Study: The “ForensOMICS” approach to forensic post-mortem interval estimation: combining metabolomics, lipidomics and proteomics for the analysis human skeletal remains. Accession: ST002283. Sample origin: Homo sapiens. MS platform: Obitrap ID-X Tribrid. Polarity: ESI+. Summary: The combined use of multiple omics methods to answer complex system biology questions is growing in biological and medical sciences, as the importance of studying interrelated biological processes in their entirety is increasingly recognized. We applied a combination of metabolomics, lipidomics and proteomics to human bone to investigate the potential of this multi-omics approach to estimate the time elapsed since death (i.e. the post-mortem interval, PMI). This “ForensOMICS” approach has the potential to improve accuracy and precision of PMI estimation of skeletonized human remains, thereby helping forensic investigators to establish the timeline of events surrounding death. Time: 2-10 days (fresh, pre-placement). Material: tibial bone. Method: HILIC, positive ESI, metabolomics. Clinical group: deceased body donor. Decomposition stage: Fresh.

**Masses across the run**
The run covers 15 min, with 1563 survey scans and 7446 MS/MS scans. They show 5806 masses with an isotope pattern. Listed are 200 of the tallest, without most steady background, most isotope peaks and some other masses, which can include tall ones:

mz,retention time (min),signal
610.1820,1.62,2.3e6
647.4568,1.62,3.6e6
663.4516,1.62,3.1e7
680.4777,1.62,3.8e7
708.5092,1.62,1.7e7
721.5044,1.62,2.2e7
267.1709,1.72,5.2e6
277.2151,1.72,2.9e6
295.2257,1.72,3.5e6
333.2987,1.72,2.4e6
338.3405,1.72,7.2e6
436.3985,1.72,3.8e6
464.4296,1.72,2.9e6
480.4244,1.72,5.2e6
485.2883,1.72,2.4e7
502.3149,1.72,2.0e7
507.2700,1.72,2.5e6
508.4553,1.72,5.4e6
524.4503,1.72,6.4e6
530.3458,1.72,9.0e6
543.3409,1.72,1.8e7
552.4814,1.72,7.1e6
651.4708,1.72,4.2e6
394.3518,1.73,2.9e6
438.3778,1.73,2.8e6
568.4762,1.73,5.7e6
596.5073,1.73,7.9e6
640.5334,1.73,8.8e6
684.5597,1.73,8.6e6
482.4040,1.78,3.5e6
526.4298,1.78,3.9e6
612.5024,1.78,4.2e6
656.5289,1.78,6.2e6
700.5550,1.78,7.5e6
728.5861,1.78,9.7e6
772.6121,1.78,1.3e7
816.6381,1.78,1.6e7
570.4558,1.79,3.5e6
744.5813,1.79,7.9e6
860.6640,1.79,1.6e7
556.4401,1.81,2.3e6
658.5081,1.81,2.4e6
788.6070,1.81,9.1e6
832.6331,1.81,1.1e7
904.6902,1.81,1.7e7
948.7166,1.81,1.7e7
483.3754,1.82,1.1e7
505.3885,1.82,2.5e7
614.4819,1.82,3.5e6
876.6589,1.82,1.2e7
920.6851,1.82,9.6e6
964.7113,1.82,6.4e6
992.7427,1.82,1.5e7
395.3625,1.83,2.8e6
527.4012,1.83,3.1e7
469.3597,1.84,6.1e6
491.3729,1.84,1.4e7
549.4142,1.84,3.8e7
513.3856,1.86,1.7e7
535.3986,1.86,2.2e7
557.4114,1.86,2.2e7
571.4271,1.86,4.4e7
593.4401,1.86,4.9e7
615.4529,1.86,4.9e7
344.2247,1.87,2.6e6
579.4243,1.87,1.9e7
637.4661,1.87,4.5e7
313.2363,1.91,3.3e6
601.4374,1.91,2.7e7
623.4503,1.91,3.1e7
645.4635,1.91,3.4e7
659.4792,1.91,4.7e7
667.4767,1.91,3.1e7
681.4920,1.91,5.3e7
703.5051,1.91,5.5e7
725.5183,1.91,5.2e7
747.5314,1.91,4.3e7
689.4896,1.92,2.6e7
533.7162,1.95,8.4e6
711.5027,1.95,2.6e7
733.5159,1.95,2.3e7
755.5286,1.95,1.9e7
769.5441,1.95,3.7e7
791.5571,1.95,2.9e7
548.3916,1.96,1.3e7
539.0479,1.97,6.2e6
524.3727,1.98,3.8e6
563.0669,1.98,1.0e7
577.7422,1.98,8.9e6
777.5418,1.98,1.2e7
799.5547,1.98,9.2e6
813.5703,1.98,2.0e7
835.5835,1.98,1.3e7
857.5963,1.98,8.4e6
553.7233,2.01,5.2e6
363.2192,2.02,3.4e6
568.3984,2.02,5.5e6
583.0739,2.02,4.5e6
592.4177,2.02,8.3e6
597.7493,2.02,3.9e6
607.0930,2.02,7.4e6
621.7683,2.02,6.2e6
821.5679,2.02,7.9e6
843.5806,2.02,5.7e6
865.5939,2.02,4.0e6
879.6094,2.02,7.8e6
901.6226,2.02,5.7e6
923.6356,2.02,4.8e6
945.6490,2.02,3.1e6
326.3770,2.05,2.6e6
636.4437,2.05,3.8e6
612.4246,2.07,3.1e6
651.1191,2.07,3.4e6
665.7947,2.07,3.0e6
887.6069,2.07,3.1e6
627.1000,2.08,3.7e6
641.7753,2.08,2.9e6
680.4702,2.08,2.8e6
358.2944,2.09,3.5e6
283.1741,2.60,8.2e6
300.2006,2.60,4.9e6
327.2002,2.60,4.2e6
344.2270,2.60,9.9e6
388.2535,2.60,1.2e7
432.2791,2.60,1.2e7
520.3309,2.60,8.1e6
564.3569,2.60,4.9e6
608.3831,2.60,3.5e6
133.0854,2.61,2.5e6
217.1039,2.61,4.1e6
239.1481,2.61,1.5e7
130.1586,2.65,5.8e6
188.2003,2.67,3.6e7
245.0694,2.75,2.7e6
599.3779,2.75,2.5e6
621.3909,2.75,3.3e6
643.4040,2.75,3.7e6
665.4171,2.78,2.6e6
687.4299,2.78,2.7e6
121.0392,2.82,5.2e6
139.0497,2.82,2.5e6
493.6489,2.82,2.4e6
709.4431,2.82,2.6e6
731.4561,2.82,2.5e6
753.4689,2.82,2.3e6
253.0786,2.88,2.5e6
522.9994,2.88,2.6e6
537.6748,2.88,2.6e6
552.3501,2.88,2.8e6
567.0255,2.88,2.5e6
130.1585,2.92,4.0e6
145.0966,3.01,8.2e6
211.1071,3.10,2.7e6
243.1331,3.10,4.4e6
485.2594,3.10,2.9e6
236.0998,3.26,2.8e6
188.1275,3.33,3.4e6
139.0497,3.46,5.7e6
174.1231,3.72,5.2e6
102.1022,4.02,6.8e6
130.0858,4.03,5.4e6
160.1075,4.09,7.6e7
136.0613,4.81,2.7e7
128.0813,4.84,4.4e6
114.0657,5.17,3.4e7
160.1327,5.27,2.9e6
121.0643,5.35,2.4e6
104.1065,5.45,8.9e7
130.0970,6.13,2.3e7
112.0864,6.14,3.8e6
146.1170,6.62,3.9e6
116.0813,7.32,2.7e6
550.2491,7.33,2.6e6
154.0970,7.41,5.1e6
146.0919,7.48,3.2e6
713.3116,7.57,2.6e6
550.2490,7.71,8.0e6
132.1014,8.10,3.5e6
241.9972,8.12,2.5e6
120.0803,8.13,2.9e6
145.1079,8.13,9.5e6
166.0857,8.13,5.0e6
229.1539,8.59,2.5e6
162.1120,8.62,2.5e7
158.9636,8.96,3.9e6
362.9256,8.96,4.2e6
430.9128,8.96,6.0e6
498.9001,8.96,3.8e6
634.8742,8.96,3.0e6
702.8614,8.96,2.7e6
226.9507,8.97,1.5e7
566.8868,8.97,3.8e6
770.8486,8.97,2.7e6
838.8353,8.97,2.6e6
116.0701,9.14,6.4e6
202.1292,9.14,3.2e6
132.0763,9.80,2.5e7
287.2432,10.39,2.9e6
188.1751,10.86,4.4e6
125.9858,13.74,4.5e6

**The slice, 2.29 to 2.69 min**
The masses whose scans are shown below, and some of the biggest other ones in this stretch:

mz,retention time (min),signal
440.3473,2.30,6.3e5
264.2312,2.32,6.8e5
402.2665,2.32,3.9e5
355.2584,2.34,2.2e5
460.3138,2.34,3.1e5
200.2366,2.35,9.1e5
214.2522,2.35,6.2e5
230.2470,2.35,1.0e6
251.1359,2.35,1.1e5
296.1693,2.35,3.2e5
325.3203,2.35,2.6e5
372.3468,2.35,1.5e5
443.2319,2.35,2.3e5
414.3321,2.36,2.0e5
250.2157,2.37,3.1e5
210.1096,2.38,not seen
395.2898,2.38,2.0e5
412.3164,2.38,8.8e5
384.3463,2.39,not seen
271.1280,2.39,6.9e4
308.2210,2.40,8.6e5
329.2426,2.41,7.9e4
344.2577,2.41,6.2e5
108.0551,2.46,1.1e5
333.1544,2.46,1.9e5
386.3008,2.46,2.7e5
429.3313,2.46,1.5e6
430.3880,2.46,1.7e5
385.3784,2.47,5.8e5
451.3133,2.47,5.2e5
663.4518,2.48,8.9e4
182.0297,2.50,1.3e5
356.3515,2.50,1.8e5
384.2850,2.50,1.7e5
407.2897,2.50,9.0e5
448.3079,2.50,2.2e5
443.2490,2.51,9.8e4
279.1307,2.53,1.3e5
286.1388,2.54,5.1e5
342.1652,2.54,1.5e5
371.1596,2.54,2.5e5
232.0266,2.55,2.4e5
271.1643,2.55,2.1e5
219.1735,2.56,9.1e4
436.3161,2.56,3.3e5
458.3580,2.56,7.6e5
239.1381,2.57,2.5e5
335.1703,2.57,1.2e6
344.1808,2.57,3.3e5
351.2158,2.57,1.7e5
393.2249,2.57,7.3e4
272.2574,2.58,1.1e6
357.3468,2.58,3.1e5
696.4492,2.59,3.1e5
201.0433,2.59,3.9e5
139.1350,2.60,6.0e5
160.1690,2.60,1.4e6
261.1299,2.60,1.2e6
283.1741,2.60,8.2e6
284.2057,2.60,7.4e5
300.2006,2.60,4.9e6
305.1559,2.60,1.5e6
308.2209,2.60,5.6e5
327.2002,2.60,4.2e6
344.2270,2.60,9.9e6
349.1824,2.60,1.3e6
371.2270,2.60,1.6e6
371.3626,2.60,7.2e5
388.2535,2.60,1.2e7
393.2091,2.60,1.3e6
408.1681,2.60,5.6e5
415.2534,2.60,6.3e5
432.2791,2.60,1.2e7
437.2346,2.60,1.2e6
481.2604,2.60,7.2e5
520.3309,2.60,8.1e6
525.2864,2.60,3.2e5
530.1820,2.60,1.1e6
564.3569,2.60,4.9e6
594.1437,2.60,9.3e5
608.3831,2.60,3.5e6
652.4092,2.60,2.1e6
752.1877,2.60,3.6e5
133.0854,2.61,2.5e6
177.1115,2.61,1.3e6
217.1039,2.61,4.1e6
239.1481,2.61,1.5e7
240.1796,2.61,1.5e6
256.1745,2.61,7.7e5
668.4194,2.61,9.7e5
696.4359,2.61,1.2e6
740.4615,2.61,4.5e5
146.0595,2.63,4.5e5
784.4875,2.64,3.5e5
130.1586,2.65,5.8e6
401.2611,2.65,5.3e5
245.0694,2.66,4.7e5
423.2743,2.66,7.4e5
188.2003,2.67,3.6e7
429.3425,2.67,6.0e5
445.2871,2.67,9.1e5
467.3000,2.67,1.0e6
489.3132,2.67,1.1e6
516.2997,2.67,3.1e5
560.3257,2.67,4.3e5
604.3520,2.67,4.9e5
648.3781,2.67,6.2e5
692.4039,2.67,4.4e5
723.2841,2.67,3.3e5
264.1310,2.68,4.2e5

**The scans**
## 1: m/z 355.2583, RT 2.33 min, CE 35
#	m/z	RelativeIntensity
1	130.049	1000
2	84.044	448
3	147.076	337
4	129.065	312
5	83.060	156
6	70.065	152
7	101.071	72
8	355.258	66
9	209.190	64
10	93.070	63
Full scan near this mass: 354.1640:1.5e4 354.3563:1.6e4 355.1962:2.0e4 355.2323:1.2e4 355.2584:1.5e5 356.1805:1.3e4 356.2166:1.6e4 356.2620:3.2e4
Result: Likely formula C19H34N2O4 ([M+H]+, ion C19H35N2O4+). Likely class: Carboxylic acids and derivatives.
Annotated peaks: 70.065 C4H8N+ | 83.060 C4H7N2+ | 84.044 C4H6NO+ | 93.070 C7H9+ | 101.071 C4H9N2O+ | 129.065 C5H9N2O2+ | 130.049 C5H8NO3+ | 147.076 C5H11N2O3+ | 209.190 C14H25O+ | 355.258 C19H35N2O4+ precursor

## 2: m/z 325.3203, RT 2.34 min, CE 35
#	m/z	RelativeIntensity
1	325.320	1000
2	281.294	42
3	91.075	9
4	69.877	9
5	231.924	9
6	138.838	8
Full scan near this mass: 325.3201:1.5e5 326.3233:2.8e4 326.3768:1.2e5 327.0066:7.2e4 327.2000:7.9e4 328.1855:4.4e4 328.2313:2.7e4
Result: Tentative composition C20H41N2O+.
Annotated peaks: 281.294 C18H37N2+ | 325.320 C20H41N2O+ precursor

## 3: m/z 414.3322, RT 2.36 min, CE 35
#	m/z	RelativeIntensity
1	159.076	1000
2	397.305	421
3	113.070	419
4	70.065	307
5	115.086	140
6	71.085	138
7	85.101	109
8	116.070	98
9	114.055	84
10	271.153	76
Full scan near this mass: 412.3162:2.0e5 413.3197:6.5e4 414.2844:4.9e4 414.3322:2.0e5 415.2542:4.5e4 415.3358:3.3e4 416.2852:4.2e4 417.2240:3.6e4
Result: [M+H]+ of C22H43N3O4. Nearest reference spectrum Citrulline-C16:0, CCCCCCCCCCCCCCCC(=O)NC(CCCNC(N)=O)C(=O)O; the fit is partial, so an isomer is as likely. Chain, branch and double-bond positions are not determined.
Annotated peaks: 70.065 C4H8N+ | 71.085 C5H11+ | 85.101 C6H13+ | 113.070 C5H9N2O+ | 114.055 C5H8NO2+ | 115.086 C5H11N2O+ | 116.070 C5H10NO2+ | 159.076 C6H11N2O3+ | 397.305 C22H41N2O4+

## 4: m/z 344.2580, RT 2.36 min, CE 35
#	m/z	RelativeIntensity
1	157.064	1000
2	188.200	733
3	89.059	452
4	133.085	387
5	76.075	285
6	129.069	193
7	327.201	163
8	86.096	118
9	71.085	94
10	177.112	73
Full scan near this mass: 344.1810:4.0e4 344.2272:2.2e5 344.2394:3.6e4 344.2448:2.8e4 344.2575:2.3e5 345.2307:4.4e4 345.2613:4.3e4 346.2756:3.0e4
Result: No confident formula. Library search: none. The spectrum may be mixed.

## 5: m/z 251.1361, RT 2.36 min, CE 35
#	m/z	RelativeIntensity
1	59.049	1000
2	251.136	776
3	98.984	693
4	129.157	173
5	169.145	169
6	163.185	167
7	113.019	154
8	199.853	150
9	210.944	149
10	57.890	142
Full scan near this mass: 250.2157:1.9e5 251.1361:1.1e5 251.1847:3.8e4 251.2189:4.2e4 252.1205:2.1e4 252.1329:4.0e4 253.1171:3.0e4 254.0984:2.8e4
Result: Tentative composition C11H20N2NaO3+. Another ion of the same compound would help confirm this.
Annotated peaks: 59.049 C3H7O+ | 251.136 C11H20N2NaO3+ precursor

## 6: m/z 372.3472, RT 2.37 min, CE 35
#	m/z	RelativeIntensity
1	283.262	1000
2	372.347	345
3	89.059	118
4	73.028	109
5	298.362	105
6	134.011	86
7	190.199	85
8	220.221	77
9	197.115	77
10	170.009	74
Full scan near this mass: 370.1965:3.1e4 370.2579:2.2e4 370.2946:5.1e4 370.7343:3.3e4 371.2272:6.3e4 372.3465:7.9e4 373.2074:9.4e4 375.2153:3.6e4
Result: Tentatively 2-hexadecanoyloxyethyl-(2-hydroxyethyl)-dimethylazanium, CCCCCCCCCCCCCCCC(=O)OCC[N+](C)(C)CCO or a related isomer (C22H46NO3, [M]+). This scan alone may not settle the call.
Annotated peaks: 73.028 C3H5O2+ | 283.262 C18H35O2+ | 372.347 C22H46NO3+ precursor

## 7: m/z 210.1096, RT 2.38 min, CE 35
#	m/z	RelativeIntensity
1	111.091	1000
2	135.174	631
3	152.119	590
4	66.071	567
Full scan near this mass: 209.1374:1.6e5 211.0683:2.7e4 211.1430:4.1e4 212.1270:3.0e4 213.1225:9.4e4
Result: Tentative composition C9H17NNaO3+. This scan alone may not settle the call. Much of the strong signal is not assigned to this ion.

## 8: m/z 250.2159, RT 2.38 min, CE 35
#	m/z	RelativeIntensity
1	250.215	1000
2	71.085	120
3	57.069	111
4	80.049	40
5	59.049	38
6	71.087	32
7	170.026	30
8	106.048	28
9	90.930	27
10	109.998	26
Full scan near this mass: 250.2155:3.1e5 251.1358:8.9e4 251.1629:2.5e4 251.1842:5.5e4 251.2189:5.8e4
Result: Ion formula C16H28NO+; adduct and structure open.
Possible structures (probability): 1-(4-hexyl-1H-pyrrol-3-yl)hexan-1-one, CCCCCCc1c[nH]cc1C(=O)CCCCC as [M+H]+ (0.06) | 11-pyridin-1-ium-1-ylundecan-1-ol, OCCCCCCCCCCC[n+]1ccccc1 as [M]+ (0.04) | something else (0.90)
Annotated peaks: 57.069 C4H9+ | 59.049 C3H7O+ | 71.085 C5H11+ | 80.049 C5H6N+ | 250.215 C16H28NO+ precursor

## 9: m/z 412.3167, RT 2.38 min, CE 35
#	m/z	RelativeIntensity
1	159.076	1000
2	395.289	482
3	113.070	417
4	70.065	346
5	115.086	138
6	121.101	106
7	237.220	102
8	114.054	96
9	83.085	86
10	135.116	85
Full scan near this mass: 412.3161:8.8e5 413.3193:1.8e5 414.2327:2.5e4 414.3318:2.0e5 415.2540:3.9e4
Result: A weak lead: FA 16:1 amide of citrulline, C22H41N3O4, [M+H]+.
Annotated peaks: 70.065 C4H8N+ | 83.085 C6H11+ | 113.070 C5H9N2O+ | 114.054 C5H8NO2+ | 115.086 C5H11N2O+ | 121.101 C9H13+ | 135.116 C10H15+ | 159.076 C6H11N2O3+ | 237.220 C16H29O+ | 395.289 C22H39N2O4+

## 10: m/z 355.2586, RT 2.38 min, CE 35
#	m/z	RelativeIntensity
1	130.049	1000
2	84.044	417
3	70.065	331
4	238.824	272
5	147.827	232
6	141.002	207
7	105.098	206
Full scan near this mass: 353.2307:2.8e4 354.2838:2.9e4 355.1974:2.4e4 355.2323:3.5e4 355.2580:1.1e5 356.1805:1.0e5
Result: Likely formula C19H34N2O4 ([M+H]+, ion C19H35N2O4+). This scan alone may not settle the call.
Annotated peaks: 70.065 C4H8N+ | 84.044 C4H6NO+ | 130.049 C5H8NO3+

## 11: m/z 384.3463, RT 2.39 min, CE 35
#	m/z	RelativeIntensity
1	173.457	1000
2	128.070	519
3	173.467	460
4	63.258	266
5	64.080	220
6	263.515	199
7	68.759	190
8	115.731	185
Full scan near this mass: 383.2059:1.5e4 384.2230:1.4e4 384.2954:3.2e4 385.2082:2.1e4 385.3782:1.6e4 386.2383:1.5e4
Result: Ion formula C23H46NO3+; adduct and structure open. This scan alone may not settle the call. Much of the strong signal is not assigned to this ion.

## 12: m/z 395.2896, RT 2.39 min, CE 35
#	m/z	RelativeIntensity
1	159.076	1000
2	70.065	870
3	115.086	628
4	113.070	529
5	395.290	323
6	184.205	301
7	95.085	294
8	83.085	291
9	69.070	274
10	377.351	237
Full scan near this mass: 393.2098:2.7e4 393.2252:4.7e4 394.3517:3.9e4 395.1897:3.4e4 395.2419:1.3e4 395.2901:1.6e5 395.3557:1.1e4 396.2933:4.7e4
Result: Comes out with scan 9, and together they fit one molecule, C22H41N3O4, as [M+H]+ there and [M+H-NH3]+ here. From this scan alone: Tentative formulas, best first: C22H39N2O4+ 0.82. Top candidate: [M+H]+ of C22H38N2O4. Under C22H39N2O4+: fragment formulas: 184.205 C12H26N+, 159.076 C6H11N2O3+, 115.086 C5H11N2O+, 113.070 C5H9N2O+, 95.085 C7H11+, 83.085 C6H11+, 70.065 C4H8N+, 69.070 C5H9+. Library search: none.

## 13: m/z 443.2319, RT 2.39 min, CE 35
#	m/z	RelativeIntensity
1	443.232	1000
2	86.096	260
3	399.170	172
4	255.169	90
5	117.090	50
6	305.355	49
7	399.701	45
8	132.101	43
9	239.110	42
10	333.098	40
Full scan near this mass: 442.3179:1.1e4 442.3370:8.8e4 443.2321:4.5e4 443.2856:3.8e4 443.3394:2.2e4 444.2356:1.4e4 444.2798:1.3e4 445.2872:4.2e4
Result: Tentative composition C28H31N2O3+. The spectrum may be mixed.
Annotated peaks: 86.096 C5H12N+ | 117.090 C6H13O2+ | 132.101 C6H14NO2+ | 255.169 C13H23N2O3+ | 443.232 C28H31N2O3+ precursor

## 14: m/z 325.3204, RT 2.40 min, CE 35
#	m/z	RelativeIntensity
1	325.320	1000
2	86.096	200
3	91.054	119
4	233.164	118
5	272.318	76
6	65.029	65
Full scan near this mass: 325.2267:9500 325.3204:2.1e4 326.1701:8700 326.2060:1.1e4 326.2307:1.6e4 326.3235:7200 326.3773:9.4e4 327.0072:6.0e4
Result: Tentative composition C20H41N2O+.
Annotated peaks: 86.096 C5H12N+ | 91.054 C7H7+ | 325.320 C20H41N2O+ precursor

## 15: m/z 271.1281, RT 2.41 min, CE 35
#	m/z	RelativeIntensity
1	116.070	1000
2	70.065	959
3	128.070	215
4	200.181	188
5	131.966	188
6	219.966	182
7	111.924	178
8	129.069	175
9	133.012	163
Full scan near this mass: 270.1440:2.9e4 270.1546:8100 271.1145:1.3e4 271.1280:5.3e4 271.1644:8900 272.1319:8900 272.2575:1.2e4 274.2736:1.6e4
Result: Tentative composition C12H19N2O5+.
Annotated peaks: 70.065 C4H8N+ | 116.070 C5H10NO2+ | 128.070 C6H10NO2+ | 129.069 C10H9+ | 133.012 C4H5O5+

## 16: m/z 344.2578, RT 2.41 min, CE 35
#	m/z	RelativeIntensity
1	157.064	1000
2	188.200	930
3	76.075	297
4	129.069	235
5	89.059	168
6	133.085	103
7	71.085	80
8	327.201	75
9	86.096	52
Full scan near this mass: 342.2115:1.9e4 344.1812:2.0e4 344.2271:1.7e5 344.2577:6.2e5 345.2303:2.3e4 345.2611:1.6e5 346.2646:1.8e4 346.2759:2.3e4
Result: Tentative composition C22H34NO2+. Possibly formed in the source.
Annotated peaks: 71.085 C5H11+ | 76.075 C3H10NO+ | 86.096 C5H12N+ | 129.069 C10H9+ | 157.064 C11H9O+ | 188.200 C11H26NO+

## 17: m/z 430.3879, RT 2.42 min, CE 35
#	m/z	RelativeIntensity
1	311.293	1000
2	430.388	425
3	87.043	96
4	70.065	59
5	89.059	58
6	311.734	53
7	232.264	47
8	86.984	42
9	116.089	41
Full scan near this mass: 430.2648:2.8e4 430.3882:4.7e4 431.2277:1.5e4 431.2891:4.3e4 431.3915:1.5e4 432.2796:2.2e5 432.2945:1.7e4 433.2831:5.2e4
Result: Tentative composition C25H52NO4+.
Annotated peaks: 70.065 C4H8N+ | 87.043 C4H7O2+ | 311.293 C20H39O2+ | 430.388 C25H52NO4+ precursor

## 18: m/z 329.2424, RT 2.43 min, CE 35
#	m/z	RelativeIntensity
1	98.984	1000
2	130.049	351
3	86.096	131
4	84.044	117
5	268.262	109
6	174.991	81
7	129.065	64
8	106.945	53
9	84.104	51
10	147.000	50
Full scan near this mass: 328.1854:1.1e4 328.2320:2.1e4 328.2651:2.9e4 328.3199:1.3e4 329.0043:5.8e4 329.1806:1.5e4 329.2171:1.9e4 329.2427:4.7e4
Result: No confident formula. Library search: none. The spectrum may be mixed.

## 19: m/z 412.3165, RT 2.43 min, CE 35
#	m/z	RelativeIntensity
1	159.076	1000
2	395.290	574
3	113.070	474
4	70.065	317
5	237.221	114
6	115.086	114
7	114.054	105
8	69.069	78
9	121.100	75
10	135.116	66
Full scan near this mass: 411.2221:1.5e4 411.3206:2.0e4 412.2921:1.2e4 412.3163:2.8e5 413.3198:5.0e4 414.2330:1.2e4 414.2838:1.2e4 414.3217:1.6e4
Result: A weak lead: FA 16:1 amide of citrulline, C22H41N3O4, [M+H]+.
Annotated peaks: 69.069 C5H9+ | 70.065 C4H8N+ | 113.070 C5H9N2O+ | 114.054 C5H8NO2+ | 115.086 C5H11N2O+ | 121.100 C9H13+ | 135.116 C10H15+ | 159.076 C6H11N2O3+ | 237.221 C16H29O+ | 395.290 C22H39N2O4+

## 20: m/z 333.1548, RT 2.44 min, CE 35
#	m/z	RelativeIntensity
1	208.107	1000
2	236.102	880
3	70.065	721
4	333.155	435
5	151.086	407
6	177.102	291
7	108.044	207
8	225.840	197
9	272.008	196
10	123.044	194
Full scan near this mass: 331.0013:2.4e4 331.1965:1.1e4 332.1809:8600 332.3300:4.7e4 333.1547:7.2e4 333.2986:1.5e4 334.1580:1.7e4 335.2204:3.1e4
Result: Tentative formulas, best first: C16H21N4O4+ 0.80. Top candidate: [M+H]+ of C16H20N4O4. Under C16H21N4O4+: assigned ions: 236.102 C11H14N3O3+, 208.107 C10H14N3O2+, 177.102 C10H13N2O+, 151.086 C8H11N2O+, 123.044 C7H7O2+, 108.044 C6H6NO+, 70.065 C4H8N+. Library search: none.

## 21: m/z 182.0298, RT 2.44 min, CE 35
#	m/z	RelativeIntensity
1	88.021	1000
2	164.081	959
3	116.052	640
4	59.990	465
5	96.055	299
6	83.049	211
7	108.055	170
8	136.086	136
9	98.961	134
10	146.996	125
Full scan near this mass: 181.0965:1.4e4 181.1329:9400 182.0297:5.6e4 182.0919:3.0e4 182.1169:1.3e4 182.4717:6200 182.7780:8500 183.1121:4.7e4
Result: No confident formula. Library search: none.

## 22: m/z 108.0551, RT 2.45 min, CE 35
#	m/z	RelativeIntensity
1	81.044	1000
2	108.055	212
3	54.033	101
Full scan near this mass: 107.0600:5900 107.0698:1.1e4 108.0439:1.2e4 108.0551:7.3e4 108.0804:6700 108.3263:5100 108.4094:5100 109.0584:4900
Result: Likely formula C5H5N3 ([M+H]+, ion C5H6N3+).
Possible structures for C5H5N3 [M+H]+ (probability): 2-(1H-pyrazol-5-yl)acetonitrile, N#CCc1ccn[nH]1 (0.07) | 2-(1H-imidazol-5-yl)acetonitrile, N#CCc1cnc[nH]1 (0.07) | something else (0.86)
Annotated peaks: 54.033 C3H4N+ | 81.044 C4H5N2+ | 108.055 C5H6N3+ precursor

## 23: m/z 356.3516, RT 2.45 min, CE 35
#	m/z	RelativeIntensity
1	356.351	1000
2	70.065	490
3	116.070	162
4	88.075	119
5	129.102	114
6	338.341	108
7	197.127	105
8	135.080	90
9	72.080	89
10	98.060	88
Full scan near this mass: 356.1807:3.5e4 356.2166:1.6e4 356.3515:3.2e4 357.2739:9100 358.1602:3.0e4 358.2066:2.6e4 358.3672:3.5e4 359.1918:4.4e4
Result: Tentative composition C22H46NO2+. The spectrum may be mixed.
Annotated peaks: 70.065 C4H8N+ | 72.080 C4H10N+ | 88.075 C4H10NO+ | 98.060 C5H8NO+ | 116.070 C5H10NO2+ | 338.341 C22H44NO+ | 356.351 C22H46NO2+ precursor

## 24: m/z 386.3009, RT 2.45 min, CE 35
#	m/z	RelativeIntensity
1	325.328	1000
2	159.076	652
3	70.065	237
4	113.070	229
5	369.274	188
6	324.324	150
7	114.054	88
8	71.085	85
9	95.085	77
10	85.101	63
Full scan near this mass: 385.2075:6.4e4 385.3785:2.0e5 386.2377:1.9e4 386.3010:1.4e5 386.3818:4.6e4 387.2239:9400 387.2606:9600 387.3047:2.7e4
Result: Likely formula C20H39N3O4 ([M+H]+, ion C20H40N3O4+).

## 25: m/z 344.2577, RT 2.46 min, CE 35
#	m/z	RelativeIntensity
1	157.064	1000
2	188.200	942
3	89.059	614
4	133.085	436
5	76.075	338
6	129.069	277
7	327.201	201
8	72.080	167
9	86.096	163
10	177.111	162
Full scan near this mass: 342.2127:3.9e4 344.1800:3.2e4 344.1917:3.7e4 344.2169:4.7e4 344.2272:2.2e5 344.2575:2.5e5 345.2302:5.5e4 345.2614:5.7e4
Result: Tentative composition C22H34NO2+. This spectrum alone may not be enough to confirm it. The spectrum may be mixed.
Annotated peaks: 72.080 C4H10N+ | 76.075 C3H10NO+ | 86.096 C5H12N+ | 129.069 C10H9+ | 157.064 C11H9O+ | 188.200 C11H26NO+

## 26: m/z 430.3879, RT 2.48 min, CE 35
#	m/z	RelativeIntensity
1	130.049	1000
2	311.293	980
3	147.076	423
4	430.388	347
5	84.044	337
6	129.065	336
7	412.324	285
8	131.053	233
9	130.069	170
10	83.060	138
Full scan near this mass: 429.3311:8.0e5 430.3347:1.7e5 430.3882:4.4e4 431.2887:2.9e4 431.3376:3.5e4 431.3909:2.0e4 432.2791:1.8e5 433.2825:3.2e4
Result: Tentative composition C25H52NO4+. This scan alone may not settle the call. The spectrum may be mixed.
Annotated peaks: 84.044 C4H6NO+ | 130.049 C5H8NO3+ | 311.293 C20H39O2+ | 430.388 C25H52NO4+ precursor

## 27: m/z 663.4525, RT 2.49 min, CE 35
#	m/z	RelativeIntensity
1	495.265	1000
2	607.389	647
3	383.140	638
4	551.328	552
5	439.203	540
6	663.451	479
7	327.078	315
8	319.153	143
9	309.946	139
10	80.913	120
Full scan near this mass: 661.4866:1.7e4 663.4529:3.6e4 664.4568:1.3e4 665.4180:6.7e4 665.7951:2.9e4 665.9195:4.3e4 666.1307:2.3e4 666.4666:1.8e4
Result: Likely Tris(2,4-di-tert-butylphenyl)phosphate, CC(C)(C)c1ccc(OP(=O)(Oc2ccc(C(C)(C)C)cc2C(C)(C)C)Oc2ccc(C(C)(C)C)cc2C(C)(C)C)c(C(C)(C)C)c1 or a close isomer (C42H63O4P, [M+H]+).

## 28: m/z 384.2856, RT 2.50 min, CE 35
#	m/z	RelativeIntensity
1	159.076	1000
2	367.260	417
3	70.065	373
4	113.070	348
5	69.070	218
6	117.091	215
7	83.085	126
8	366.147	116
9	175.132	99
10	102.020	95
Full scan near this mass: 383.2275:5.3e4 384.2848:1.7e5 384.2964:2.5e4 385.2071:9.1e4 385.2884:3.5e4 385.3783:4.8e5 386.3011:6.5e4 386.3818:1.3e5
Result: Tentative composition C20H38N3O4+. Likely class: Carboxylic acids and derivatives.
Annotated peaks: 69.070 C5H9+ | 70.065 C4H8N+ | 83.085 C6H11+ | 113.070 C5H9N2O+ | 117.091 C6H13O2+ | 159.076 C6H11N2O3+ | 175.132 C9H19O3+

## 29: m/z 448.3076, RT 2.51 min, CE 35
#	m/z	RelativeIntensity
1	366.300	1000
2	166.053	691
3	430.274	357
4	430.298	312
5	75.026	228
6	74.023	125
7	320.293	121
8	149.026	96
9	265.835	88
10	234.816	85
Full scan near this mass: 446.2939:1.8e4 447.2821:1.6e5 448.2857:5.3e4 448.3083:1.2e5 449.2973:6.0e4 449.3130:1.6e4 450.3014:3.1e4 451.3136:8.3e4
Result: Tentative composition C23H46NO5S+.
Possible structures for C23H45NO5S [M+H]+ (probability): CCCCCCCCCCCCCCCC(O)CC(=O)NC(CCS(C)=O)C(=O)O (in silico) (0.09) | CCCCCCCCCCCCCCCCC(O)C(=O)NC(CCS(C)=O)C(=O)O (in silico) (0.04) | something else (0.87)
Annotated peaks: 74.023 C2H4NO2+ | 75.026 C3H7S+ | 149.026 C5H9O3S+ | 166.053 C5H12NO3S+ | 320.293 C21H38NO+

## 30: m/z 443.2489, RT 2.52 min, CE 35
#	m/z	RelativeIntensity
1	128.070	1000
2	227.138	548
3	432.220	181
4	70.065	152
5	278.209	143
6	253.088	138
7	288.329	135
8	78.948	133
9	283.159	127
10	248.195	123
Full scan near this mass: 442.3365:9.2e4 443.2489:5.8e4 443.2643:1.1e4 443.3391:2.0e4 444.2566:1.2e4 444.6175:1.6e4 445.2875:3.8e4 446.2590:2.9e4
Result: Tentative formulas, best first: C20H35N4O7+ 0.15. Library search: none.

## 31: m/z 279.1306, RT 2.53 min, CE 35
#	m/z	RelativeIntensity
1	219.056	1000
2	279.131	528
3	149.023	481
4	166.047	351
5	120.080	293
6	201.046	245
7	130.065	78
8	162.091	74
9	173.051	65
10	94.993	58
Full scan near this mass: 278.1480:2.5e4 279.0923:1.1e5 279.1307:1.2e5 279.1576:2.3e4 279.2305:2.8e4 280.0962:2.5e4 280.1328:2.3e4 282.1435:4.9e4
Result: Ion formula C12H20N2NaO4+; adduct and structure open. Another ion of the same compound would help confirm this. The spectrum may be mixed.

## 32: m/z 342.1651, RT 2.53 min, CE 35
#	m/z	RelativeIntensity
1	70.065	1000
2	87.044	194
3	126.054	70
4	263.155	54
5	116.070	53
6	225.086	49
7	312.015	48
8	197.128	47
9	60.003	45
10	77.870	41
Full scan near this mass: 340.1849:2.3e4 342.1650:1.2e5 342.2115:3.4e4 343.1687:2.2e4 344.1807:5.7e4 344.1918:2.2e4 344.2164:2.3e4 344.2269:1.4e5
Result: Tentative formulas, best first: C15H24N3O6+ 0.84. Top candidate: [M+H]+ of C15H23N3O6. Under C15H24N3O6+: fragments: 225.086 C10H13N2O4+, 197.128 C10H17N2O2+, 126.054 C6H8NO2+, 116.070 C5H10NO2+, 87.044 C4H7O2+, 70.065 C4H8N+. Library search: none.

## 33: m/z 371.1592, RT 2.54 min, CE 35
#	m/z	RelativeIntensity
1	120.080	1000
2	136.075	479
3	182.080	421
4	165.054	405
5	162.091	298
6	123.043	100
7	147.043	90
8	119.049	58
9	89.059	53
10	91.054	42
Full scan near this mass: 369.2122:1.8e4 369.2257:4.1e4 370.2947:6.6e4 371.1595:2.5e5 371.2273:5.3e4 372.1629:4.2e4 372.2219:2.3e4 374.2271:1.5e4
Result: Tentatively CC(=O)NC(Cc1ccccc1)C(=O)NC(Cc1ccc(O)cc1)C(=O)O or a related isomer (C20H22N2O5, [M+H]+). Likely class: Carboxylic acids and derivatives.
Annotated peaks: 91.054 C7H7+ | 119.049 C8H7O+ | 120.080 C8H10N+ | 123.043 C7H7O2+ | 136.075 C8H10NO+ | 147.043 C9H7O2+ | 162.091 C10H12NO+ | 165.054 C9H9O3+ | 182.080 C9H12NO3+

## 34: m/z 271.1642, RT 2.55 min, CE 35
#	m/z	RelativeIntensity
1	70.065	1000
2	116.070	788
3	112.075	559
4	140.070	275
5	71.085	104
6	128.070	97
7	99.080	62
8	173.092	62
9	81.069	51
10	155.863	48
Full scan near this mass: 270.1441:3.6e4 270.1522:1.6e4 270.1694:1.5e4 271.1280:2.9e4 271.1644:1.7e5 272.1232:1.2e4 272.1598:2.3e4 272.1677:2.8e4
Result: Tentatively 1-[2-(hexanoylamino)acetyl]pyrrolidine-2-carboxylic acid, CCCCCC(=O)NCC(=O)N1CCCC1C(=O)O or a related isomer (C13H22N2O4, [M+H]+). Likely class: Carboxylic acids and derivatives.
Annotated peaks: 70.065 C4H8N+ | 71.085 C5H11+ | 81.069 C6H9+ | 99.080 C6H11O+ | 112.075 C6H10NO+ | 116.070 C5H10NO2+ | 128.070 C6H10NO2+ | 140.070 C7H10NO2+ | 173.092 C7H13N2O3+

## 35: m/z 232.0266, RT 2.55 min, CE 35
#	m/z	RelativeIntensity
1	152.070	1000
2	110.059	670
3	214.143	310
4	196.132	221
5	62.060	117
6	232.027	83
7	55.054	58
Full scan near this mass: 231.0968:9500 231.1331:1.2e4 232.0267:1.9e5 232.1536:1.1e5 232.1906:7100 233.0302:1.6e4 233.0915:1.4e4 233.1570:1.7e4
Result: Likely Paracetamol sulfate, CC(=O)Nc1ccc(OS(=O)(=O)O)cc1 (C8H9NO5S, [M+H]+). Likely class: Organic sulfuric acids and derivatives.
Possible structures for C8H9NO5S [M+H]+ (probability): Paracetamol sulfate, CC(=O)Nc1ccc(OS(=O)(=O)O)cc1 (0.73) | something else (0.27)
Annotated peaks: 55.054 C4H7+ | 110.059 C6H8NO+ | 152.070 C8H10NO2+ | 232.027 C8H10NO5S+ precursor

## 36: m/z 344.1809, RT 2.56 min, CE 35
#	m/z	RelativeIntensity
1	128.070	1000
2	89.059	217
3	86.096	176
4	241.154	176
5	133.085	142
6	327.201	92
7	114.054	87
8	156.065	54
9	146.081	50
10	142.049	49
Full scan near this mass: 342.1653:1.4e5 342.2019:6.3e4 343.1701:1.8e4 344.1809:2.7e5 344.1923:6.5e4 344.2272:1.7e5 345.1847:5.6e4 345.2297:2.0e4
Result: Tentative composition C15H26N3O6+.
Annotated peaks: 86.096 C5H12N+ | 89.059 C4H9O2+ | 114.054 C5H8NO2+ | 128.070 C6H10NO2+ | 133.085 C6H13O3+ | 142.049 C6H8NO3+ | 146.081 C6H12NO3+ | 156.065 C7H10NO3+ | 241.154 C12H21N2O3+

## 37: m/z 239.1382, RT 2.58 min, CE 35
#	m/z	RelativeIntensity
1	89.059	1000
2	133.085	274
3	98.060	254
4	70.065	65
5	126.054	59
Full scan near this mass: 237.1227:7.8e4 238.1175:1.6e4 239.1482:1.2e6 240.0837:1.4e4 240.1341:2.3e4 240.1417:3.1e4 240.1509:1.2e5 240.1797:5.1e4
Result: Likely formula C12H18N2O3 ([M+H]+, ion C12H19N2O3+). The spectrum may be mixed.
Possible structures for C12H18N2O3 [M+H]+ (probability): Secobarbital, C=CCC1(C(C)CCC)C(O)=NC(=O)N=C1O (0.15) | something else (0.85)
Annotated peaks: 70.065 C4H8N+ | 98.060 C5H8NO+ | 126.054 C6H8NO2+

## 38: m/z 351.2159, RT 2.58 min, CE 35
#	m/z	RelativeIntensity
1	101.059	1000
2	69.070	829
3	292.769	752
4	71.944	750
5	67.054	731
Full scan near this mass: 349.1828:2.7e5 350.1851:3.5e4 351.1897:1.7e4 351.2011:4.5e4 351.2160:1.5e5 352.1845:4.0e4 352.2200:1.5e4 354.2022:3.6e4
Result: Likely formula C20H30O5 ([M+H]+, ion C20H31O5+). This scan alone may not settle the call.
Annotated peaks: 67.054 C5H7+ | 69.070 C5H9+ | 101.059 C5H9O2+

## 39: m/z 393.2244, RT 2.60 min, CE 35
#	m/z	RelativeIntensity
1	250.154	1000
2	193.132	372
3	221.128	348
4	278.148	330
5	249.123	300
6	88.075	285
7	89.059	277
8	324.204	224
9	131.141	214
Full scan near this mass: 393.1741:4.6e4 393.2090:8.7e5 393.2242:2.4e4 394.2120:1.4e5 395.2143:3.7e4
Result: No confident formula. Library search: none. The spectrum may be mixed.

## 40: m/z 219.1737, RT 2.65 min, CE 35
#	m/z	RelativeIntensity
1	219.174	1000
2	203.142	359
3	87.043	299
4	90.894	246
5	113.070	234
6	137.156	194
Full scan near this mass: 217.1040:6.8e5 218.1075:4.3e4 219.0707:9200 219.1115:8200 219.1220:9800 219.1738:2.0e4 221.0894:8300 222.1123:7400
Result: Ion formula C15H23O+; adduct and structure open. The spectrum may be mixed.

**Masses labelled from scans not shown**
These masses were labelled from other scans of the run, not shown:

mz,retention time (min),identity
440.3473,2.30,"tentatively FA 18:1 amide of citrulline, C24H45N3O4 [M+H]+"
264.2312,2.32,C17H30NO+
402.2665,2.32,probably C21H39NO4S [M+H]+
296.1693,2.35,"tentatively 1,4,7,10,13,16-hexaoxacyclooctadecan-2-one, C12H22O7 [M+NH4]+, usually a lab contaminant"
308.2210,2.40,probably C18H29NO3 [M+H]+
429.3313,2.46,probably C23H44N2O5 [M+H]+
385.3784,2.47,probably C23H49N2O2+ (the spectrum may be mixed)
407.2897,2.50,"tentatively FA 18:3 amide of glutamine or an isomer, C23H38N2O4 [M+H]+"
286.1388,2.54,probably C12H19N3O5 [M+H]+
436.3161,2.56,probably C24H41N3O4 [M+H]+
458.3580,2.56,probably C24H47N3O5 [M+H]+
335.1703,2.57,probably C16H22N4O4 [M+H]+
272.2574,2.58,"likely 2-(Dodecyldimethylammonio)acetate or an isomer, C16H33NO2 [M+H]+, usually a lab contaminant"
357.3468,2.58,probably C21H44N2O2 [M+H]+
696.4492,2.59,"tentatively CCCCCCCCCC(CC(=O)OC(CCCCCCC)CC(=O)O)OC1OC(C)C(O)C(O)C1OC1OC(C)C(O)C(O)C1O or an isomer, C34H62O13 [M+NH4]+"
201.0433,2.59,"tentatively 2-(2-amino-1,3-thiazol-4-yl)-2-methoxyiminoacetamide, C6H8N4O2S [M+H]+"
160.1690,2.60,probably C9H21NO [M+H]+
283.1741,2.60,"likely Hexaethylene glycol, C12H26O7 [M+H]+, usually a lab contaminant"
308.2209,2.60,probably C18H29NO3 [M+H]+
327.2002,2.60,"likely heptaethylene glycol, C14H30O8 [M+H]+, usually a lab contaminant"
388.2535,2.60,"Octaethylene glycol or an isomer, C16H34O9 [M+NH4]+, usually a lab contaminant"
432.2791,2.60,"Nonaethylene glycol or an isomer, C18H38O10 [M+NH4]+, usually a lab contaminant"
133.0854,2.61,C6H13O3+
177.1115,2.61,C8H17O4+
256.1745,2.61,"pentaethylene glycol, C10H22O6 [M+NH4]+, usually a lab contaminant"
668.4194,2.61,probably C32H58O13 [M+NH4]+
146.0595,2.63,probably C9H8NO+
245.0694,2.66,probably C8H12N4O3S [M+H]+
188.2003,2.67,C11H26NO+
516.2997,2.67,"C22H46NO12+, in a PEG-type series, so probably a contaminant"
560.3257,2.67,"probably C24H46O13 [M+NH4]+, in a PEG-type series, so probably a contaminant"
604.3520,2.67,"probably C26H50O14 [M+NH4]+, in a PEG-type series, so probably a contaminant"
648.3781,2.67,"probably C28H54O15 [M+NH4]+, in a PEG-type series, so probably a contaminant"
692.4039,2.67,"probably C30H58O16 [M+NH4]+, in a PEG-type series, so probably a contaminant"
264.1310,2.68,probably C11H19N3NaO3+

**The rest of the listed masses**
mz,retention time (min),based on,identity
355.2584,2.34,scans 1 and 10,probably C19H34N2O4 [M+H]+
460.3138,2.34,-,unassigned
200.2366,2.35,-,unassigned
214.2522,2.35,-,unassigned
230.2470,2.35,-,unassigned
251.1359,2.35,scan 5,tentatively C11H20N2NaO3+
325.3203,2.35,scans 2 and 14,tentatively C20H41N2O+
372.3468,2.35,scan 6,"tentatively 2-hexadecanoyloxyethyl-(2-hydroxyethyl)-dimethylazanium or an isomer, C22H46NO3 [M]+"
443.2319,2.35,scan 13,tentatively C28H31N2O3+ (the spectrum may be mixed)
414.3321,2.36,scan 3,"tentatively Citrulline-C16:0 or an isomer, C22H43N3O4 [M+H]+"
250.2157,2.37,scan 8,C16H28NO+
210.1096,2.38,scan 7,"tentatively C9H17NNaO3+ (the spectrum may be mixed) (not in the survey scan, so doubtful)"
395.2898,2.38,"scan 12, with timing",probably [M+H-NH3]+ of the molecule that gives 412.3164 (tentatively FA 16:1 amide of citrulline)
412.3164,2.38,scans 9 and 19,"tentatively FA 16:1 amide of citrulline, C22H41N3O4 [M+H]+"
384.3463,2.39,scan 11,"probably C23H46NO3+ (the spectrum may be mixed) (not in the survey scan, so doubtful)"
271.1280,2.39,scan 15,tentatively C12H19N2O5+
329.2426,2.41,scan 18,unassigned
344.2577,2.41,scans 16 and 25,tentatively C22H34NO2+
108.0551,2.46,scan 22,probably C5H5N3 [M+H]+
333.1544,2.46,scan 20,unassigned
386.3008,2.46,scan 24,probably C20H39N3O4 [M+H]+
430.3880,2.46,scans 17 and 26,tentatively C25H52NO4+
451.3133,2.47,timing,probably [M+Na]+ of the molecule that gives 429.3313 (C23H44N2O5)
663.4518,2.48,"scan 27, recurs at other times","likely Tris(2,4-di-tert-butylphenyl)phosphate or an isomer, C42H63O4P [M+H]+, usually a lab contaminant (perhaps background, or a peak's tail)"
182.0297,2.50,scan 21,unassigned
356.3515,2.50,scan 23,tentatively C22H46NO2+ (the spectrum may be mixed)
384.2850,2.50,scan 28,tentatively C20H38N3O4+
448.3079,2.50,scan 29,tentatively C23H46NO5S+
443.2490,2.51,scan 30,unassigned
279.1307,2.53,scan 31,probably C12H20N2NaO4+ (the spectrum may be mixed)
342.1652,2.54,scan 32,unassigned
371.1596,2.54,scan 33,"tentatively CC(=O)NC(Cc1ccccc1)C(=O)NC(Cc1ccc(O)cc1)C(=O)O or an isomer, C20H22N2O5 [M+H]+"
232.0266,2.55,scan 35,"likely Paracetamol sulfate, C8H9NO5S [M+H]+"
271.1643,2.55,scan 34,"tentatively 1-[2-(hexanoylamino)acetyl]pyrrolidine-2-carboxylic acid or an isomer, C13H22N2O4 [M+H]+"
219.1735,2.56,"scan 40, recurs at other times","probably C15H23O+ (the spectrum may be mixed) (perhaps background, or a peak's tail)"
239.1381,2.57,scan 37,probably C12H18N2O3 [M+H]+ (the spectrum may be mixed)
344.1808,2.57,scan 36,tentatively C15H26N3O6+
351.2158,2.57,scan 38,probably C20H30O5 [M+H]+
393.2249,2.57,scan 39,unassigned
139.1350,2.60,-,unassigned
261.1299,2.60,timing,"probably [M+Na]+ of the molecule that gives 256.1745 (pentaethylene glycol), usually a lab contaminant"
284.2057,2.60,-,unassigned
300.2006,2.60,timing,"probably [M+NH4]+ of the molecule that gives 283.1741 (likely Hexaethylene glycol), usually a lab contaminant"
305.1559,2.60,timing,"probably [M+Na]+ of the molecule that gives 283.1741 (likely Hexaethylene glycol), usually a lab contaminant"
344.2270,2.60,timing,"probably [M+NH4]+ of the molecule that gives 327.2002 (likely heptaethylene glycol), usually a lab contaminant"
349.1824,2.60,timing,"probably [M+Na]+ of the molecule that gives 327.2002 (likely heptaethylene glycol), usually a lab contaminant"
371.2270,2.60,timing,"probably [M+H]+ of the molecule that gives 388.2535 (Octaethylene glycol or an isomer), usually a lab contaminant"
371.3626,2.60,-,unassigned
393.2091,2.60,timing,"probably [M+Na]+ of the molecule that gives 388.2535 (Octaethylene glycol or an isomer), usually a lab contaminant"
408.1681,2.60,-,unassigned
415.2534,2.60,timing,"probably [M+H]+ of the molecule that gives 432.2791 (Nonaethylene glycol or an isomer), usually a lab contaminant"
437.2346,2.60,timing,"probably [M+Na]+ of the molecule that gives 432.2791 (Nonaethylene glycol or an isomer), usually a lab contaminant"
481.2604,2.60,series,"probably a PEG-type polymer or detergent, in a series 44.026 Da apart in neutral mass"
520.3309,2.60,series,"probably a PEG-type polymer or detergent, in a series 44.026 Da apart in neutral mass"
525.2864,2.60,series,"probably a PEG-type polymer or detergent, in a series 44.026 Da apart in neutral mass"
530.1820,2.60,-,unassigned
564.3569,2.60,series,"probably a PEG-type polymer or detergent, in a series 44.026 Da apart in neutral mass"
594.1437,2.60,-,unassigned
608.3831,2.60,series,"probably a PEG-type polymer or detergent, in a series 44.026 Da apart in neutral mass"
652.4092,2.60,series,"probably a PEG-type polymer or detergent, in a series 44.026 Da apart in neutral mass"
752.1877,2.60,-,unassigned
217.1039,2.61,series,"probably a PEG-type polymer or detergent, in a series 44.026 Da apart in neutral mass"
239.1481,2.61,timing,"probably [M+H]+ of the molecule that gives 256.1745 (pentaethylene glycol), usually a lab contaminant"
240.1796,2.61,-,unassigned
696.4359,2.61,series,"probably a PEG-type polymer or detergent, in a series 44.026 Da apart in neutral mass"
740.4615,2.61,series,"probably a PEG-type polymer or detergent, in a series 44.026 Da apart in neutral mass"
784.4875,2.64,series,"probably a PEG-type polymer or detergent, in a series 44.026 Da apart in neutral mass"
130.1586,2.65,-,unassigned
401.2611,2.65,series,"probably a PEG-type polymer or detergent, in a series 44.026 Da apart in neutral mass"
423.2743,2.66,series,"probably a PEG-type polymer or detergent, in a series 44.026 Da apart in neutral mass"
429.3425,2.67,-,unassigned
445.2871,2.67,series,"probably a PEG-type polymer or detergent, in a series 44.026 Da apart in neutral mass"
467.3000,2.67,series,"probably a PEG-type polymer or detergent, in a series 44.026 Da apart in neutral mass"
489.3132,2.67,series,"probably a PEG-type polymer or detergent, in a series 44.026 Da apart in neutral mass"
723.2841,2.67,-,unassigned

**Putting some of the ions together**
- At 2.38 min, 2 masses probably come from one molecule, tentatively FA 16:1 amide of citrulline (C22H41N3O4): 412.3164 [M+H]+ and 395.2898 [M+H-NH3]+.
- At 2.46 min, 2 masses probably come from one molecule, C23H44N2O5: 429.3313 [M+H]+ and 451.3133 [M+Na]+.
- At 2.60 min, 3 masses probably come from one molecule, Nonaethylene glycol or an isomer (C18H38O10), usually a lab contaminant: 432.2791 [M+NH4]+, 415.2534 [M+H]+ and 437.2346 [M+Na]+.
- At 2.60 min, 3 masses probably come from one molecule, Octaethylene glycol or an isomer (C16H34O9), usually a lab contaminant: 388.2535 [M+NH4]+, 371.2270 [M+H]+ and 393.2091 [M+Na]+.
- At 2.60 min, 3 masses probably come from one molecule, likely Hexaethylene glycol (C12H26O7), usually a lab contaminant: 283.1741 [M+H]+, 305.1559 [M+Na]+ and 300.2006 [M+NH4]+.
- At 2.60 min, 3 masses probably come from one molecule, likely heptaethylene glycol (C14H30O8), usually a lab contaminant: 327.2002 [M+H]+, 349.1824 [M+Na]+ and 344.2270 [M+NH4]+.
- At 2.61 min, 3 masses probably come from one molecule, pentaethylene glycol (C10H22O6), usually a lab contaminant: 256.1745 [M+NH4]+, 239.1481 [M+H]+ and 261.1299 [M+Na]+.